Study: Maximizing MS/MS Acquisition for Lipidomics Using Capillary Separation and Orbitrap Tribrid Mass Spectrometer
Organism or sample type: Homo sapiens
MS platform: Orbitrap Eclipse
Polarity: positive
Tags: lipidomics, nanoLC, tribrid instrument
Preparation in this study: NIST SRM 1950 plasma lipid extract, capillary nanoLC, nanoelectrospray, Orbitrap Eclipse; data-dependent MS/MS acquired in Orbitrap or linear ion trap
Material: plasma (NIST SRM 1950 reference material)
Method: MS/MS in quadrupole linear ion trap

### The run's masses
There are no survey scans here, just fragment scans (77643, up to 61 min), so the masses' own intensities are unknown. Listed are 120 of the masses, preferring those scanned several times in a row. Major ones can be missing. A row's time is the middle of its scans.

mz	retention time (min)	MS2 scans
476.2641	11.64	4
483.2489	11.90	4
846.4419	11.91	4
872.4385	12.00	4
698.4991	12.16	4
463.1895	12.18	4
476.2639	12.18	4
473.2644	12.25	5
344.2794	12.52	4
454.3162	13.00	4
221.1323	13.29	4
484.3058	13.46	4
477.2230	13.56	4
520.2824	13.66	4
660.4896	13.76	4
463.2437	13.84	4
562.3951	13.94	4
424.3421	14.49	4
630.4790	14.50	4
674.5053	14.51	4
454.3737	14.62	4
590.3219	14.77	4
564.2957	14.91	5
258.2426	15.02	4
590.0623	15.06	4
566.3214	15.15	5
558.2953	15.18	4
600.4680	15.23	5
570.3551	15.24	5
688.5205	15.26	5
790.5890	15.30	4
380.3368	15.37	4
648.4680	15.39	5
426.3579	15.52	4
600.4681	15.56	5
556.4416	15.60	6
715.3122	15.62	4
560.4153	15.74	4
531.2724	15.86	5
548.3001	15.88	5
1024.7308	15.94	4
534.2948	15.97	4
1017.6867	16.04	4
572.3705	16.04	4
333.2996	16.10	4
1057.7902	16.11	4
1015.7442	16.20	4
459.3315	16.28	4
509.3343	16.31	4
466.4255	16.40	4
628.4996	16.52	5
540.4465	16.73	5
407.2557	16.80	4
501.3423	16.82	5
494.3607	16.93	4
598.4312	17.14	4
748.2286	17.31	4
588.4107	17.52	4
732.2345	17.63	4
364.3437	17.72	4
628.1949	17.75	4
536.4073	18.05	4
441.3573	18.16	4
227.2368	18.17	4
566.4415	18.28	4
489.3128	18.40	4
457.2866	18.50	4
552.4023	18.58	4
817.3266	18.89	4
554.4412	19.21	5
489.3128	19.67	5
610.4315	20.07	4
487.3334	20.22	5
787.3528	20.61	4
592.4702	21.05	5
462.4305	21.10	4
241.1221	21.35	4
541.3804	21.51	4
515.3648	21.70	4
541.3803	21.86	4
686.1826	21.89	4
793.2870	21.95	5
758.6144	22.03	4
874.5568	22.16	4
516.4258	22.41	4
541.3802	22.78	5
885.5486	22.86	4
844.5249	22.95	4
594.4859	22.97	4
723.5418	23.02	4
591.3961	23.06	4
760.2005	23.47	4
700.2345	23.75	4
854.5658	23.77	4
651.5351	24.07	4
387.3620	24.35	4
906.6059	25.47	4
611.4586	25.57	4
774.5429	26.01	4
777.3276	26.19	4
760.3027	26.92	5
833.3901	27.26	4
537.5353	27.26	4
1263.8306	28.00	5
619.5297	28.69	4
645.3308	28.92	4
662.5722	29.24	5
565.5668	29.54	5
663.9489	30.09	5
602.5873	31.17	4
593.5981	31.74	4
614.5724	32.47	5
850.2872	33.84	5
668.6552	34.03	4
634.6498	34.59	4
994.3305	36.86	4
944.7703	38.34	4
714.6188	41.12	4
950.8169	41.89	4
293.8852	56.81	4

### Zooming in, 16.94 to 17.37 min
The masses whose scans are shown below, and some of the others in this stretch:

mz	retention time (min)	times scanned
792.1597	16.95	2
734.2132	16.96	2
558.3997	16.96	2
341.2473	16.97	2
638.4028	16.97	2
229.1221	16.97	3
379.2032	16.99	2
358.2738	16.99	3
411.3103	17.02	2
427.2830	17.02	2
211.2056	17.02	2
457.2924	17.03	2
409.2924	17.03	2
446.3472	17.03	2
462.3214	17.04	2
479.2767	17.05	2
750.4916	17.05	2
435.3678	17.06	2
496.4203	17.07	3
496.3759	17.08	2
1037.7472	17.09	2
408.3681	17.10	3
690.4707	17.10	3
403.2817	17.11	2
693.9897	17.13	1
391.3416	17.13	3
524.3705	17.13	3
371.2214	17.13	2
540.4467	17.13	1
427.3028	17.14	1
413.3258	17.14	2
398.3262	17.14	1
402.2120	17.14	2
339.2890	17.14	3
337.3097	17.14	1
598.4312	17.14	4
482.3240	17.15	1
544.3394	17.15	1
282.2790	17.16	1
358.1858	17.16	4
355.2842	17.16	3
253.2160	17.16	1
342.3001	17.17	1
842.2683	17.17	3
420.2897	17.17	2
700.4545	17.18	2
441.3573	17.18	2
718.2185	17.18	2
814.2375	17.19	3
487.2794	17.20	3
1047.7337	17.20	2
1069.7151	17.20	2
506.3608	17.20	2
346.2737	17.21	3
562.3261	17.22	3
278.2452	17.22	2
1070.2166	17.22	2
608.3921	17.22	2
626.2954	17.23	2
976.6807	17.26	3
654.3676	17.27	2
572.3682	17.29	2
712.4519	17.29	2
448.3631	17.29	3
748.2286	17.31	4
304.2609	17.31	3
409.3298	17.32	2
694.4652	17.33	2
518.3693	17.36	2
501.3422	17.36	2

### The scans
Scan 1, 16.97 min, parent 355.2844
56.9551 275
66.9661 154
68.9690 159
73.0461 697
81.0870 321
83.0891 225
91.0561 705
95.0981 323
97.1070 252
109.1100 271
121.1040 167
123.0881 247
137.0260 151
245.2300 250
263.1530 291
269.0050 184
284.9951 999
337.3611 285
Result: The ion is C21H39O4+. This scan alone may not settle the call. Much of the strong signal is not assigned to this ion.

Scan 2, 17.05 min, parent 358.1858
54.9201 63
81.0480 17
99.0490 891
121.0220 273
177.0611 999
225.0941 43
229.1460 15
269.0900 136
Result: Best ion formula, uncertain: C17H28NO7+. This scan alone may not settle the call. Much of the strong signal is not assigned to this ion.

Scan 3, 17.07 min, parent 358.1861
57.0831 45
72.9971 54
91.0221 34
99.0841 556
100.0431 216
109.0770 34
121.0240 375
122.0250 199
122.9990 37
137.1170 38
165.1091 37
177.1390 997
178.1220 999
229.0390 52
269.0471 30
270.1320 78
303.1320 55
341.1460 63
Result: Best ion formula, uncertain: C17H28NO7+. Much of the strong signal is not assigned to this ion.

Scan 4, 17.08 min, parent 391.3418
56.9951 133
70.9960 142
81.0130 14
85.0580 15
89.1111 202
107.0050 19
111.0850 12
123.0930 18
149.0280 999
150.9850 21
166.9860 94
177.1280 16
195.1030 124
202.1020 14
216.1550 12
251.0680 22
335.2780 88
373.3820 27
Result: Best ion formula, uncertain: C22H47O5+. This scan alone may not settle the call. Much of the strong signal is not assigned to this ion.

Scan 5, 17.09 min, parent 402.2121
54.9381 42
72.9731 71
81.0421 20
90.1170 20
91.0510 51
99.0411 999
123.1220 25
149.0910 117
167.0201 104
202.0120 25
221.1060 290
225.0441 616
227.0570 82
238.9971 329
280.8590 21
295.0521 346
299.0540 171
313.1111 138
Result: Reads as siloxane background ion. This scan alone may not settle the call. Estimated probability 0.93.

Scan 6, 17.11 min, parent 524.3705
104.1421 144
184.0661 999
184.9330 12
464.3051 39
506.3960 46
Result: Best ion formula, uncertain: C26H55NO7P+. This ion alone may not settle the call.

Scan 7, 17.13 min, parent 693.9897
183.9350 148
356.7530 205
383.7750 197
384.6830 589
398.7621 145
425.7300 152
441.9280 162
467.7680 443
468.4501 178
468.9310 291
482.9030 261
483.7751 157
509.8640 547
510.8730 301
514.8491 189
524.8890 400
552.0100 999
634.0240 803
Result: Reads as inorganic or metal-containing ion. Estimated probability 0.65.

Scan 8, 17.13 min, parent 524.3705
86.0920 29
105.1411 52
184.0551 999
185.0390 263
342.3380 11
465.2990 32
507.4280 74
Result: The ion is C26H55NO7P+. This scan alone may not settle the call. Much of the strong signal is not assigned to this ion.

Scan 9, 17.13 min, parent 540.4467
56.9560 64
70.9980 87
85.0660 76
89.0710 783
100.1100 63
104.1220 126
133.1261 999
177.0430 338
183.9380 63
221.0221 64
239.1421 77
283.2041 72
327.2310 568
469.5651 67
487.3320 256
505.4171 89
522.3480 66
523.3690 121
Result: The ion is C28H62NO8+. This scan alone may not settle the call. Much of the strong signal is not assigned to this ion.

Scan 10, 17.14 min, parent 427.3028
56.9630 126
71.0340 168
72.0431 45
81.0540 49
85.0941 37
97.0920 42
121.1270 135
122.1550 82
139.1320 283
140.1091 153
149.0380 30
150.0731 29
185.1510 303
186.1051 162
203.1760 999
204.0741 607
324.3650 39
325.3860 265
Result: Best ion formula, uncertain: C22H44NaO6+.

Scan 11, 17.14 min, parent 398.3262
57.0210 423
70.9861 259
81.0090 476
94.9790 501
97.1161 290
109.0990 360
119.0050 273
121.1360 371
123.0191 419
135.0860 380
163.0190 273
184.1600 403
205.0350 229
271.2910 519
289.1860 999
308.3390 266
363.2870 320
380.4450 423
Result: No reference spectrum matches. No formula scored well. Mass differences fit H2O + NH3 to 363.2870.

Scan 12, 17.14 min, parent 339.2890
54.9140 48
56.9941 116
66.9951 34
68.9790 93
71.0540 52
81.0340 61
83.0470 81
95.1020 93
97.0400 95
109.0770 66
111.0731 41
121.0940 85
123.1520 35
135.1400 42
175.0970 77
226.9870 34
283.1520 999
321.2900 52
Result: The ion is C21H39O3+. This scan alone may not settle the call. Much of the strong signal is not assigned to this ion.

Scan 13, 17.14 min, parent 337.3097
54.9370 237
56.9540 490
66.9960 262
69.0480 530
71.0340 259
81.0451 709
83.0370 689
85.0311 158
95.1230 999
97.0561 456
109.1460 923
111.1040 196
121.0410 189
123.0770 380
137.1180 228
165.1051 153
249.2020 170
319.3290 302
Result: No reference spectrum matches. No formula scored well.

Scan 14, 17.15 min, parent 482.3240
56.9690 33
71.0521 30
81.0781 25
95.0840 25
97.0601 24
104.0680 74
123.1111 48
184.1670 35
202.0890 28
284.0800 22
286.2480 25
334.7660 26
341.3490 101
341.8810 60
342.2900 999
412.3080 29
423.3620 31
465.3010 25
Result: Best ion formula, uncertain: C23H49NO7P+. This ion alone may not settle the call. Estimated probability 0.58.

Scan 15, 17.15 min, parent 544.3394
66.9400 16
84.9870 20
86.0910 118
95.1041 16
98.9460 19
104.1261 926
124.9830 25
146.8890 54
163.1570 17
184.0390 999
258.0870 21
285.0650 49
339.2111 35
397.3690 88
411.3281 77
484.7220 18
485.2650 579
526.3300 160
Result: Tentatively the lipid LPC 20:4 (C28H50NO7P, [M+H]+). This scan alone may not settle the call. Estimated probability 0.58.
Peaks:
- 485.2650 C25H42O7P+ loss of C3H9N
- 184.0390 C11H6NO2+

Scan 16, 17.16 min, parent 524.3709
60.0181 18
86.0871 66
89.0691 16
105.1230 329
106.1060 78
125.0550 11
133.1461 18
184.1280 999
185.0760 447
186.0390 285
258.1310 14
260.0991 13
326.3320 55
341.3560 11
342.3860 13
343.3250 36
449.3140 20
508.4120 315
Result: The ion is C26H55NO7P+. This scan alone may not settle the call. Much of the strong signal is not assigned to this ion.

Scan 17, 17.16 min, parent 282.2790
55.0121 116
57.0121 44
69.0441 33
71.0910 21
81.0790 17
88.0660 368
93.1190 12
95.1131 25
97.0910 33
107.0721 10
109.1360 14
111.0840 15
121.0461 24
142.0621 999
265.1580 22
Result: Best ion formula, uncertain: C18H36NO+. Much of the strong signal is not assigned to this ion.

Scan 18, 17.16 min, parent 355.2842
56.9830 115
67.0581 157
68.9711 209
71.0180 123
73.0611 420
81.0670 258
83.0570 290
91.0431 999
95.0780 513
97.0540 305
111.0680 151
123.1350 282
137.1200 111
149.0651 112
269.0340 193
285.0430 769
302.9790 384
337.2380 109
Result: Best ion formula, uncertain: C21H39O4+. Much of the strong signal is not assigned to this ion.

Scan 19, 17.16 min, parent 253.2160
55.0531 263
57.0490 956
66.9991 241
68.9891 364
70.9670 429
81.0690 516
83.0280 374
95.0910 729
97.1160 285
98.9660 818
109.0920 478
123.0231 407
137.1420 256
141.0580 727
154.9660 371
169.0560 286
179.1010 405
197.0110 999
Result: Best ion formula, uncertain: C16H29O2+. Much of the strong signal is not assigned to this ion.

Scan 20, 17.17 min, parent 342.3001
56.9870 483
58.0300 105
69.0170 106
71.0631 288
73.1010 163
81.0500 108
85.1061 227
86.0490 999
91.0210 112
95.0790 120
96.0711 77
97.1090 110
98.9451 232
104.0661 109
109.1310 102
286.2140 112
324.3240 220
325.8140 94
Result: Best ion formula, uncertain: C20H40NO3+. Much of the strong signal is not assigned to this ion.

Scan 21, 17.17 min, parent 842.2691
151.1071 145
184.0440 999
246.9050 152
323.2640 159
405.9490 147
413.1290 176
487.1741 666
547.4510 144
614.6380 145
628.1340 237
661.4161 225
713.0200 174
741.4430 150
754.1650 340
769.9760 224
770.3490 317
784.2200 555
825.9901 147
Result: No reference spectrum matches. No formula scored well.

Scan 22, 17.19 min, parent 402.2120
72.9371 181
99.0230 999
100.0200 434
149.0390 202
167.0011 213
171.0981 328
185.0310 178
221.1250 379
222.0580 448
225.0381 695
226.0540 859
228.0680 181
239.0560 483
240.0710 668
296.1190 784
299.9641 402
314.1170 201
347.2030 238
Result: Reads as siloxane background ion. This scan alone may not settle the call. Estimated probability 0.93.

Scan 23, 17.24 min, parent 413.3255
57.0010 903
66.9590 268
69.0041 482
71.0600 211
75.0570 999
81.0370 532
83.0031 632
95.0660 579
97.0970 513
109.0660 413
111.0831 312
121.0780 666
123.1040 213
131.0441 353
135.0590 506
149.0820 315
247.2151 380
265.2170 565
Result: The ion is C24H45O5+. This scan alone may not settle the call. Much of the strong signal is not assigned to this ion.

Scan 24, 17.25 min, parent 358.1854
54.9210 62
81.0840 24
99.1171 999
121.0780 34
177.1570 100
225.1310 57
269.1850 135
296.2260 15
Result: Likely formula C17H24O7 ([M+NH4]+, ion C17H28NO7+). This scan alone may not settle the call. Estimated probability 0.71.
Peaks:
- 99.1171 C7H15+

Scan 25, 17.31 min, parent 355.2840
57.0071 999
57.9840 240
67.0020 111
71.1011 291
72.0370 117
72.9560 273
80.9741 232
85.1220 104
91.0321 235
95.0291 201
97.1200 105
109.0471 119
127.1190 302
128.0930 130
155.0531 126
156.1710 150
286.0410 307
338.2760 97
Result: The ion is C21H39O4+. This scan alone may not settle the call. Much of the strong signal is not assigned to this ion.

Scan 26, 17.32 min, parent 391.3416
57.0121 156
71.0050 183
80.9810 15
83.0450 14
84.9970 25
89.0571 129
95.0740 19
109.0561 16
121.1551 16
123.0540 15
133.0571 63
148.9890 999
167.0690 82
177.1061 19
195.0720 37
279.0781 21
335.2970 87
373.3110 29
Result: Best ion formula, uncertain: C22H47O5+. This scan alone may not settle the call. Much of the strong signal is not assigned to this ion.

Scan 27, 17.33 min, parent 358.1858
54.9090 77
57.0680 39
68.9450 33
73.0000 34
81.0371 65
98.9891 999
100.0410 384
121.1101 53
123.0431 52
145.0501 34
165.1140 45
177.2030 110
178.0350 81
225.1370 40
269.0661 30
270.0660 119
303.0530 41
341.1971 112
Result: The ion is C17H28NO7+. This scan alone may not settle the call. Much of the strong signal is not assigned to this ion.

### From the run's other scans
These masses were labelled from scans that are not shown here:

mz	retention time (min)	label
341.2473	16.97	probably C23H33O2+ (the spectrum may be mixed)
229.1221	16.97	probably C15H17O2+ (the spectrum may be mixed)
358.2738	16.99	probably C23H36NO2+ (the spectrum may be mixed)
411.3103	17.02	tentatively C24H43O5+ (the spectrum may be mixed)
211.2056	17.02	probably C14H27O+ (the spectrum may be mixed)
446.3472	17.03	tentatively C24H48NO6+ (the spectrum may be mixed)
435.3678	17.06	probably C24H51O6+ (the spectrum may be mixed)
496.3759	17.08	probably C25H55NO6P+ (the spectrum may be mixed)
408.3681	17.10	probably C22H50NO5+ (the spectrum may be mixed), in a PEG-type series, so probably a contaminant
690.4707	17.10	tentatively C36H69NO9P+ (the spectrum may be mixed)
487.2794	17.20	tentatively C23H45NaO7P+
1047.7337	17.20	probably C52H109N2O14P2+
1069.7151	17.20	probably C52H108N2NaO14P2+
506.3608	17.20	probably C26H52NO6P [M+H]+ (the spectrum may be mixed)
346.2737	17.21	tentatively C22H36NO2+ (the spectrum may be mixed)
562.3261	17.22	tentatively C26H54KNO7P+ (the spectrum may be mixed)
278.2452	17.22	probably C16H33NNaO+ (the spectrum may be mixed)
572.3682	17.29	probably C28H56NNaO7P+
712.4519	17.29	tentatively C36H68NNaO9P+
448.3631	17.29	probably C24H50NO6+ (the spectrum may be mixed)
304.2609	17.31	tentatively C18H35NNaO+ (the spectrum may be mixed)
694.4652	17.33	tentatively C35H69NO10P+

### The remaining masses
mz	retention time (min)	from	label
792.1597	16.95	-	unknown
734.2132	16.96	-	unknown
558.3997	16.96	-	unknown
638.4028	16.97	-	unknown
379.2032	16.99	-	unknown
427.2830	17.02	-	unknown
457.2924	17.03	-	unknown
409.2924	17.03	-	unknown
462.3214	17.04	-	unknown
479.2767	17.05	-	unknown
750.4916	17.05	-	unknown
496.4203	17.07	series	likely a PEG-type polymer or detergent, in a series 44.026 Da apart in neutral mass
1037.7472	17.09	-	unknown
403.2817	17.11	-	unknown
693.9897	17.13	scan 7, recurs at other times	probably an inorganic or metal-containing ion (perhaps background, or a peak's tail)
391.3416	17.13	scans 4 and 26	tentatively C22H47O5+ (the spectrum may be mixed)
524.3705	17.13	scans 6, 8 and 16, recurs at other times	tentatively C26H55NO7P+ (perhaps background, or a peak's tail)
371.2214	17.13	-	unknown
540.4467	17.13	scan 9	probably C28H62NO8+ (the spectrum may be mixed)
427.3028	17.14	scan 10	tentatively C22H44NaO6+
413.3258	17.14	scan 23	probably C24H45O5+ (the spectrum may be mixed)
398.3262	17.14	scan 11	unknown
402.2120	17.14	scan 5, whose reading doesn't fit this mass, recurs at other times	unknown (perhaps background, or a peak's tail)
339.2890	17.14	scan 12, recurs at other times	probably C21H39O3+ (the spectrum may be mixed) (perhaps background, or a peak's tail)
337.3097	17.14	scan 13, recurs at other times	unknown (perhaps background, or a peak's tail)
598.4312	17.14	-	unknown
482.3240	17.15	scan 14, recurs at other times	tentatively C23H49NO7P+ (perhaps background, or a peak's tail)
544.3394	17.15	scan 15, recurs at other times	tentatively LPC 20:4, C28H50NO7P [M+H]+ (perhaps background, or a peak's tail)
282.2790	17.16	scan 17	tentatively C18H36NO+ (the spectrum may be mixed)
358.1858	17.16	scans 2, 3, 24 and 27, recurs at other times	probably C17H24O7 [M+NH4]+ (perhaps background, or a peak's tail)
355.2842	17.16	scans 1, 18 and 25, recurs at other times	probably C21H39O4+ (the spectrum may be mixed) (perhaps background, or a peak's tail)
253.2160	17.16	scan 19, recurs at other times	tentatively C16H29O2+ (the spectrum may be mixed) (perhaps background, or a peak's tail)
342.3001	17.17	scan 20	tentatively C20H40NO3+ (the spectrum may be mixed)
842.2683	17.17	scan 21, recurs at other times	unknown (perhaps background, or a peak's tail)
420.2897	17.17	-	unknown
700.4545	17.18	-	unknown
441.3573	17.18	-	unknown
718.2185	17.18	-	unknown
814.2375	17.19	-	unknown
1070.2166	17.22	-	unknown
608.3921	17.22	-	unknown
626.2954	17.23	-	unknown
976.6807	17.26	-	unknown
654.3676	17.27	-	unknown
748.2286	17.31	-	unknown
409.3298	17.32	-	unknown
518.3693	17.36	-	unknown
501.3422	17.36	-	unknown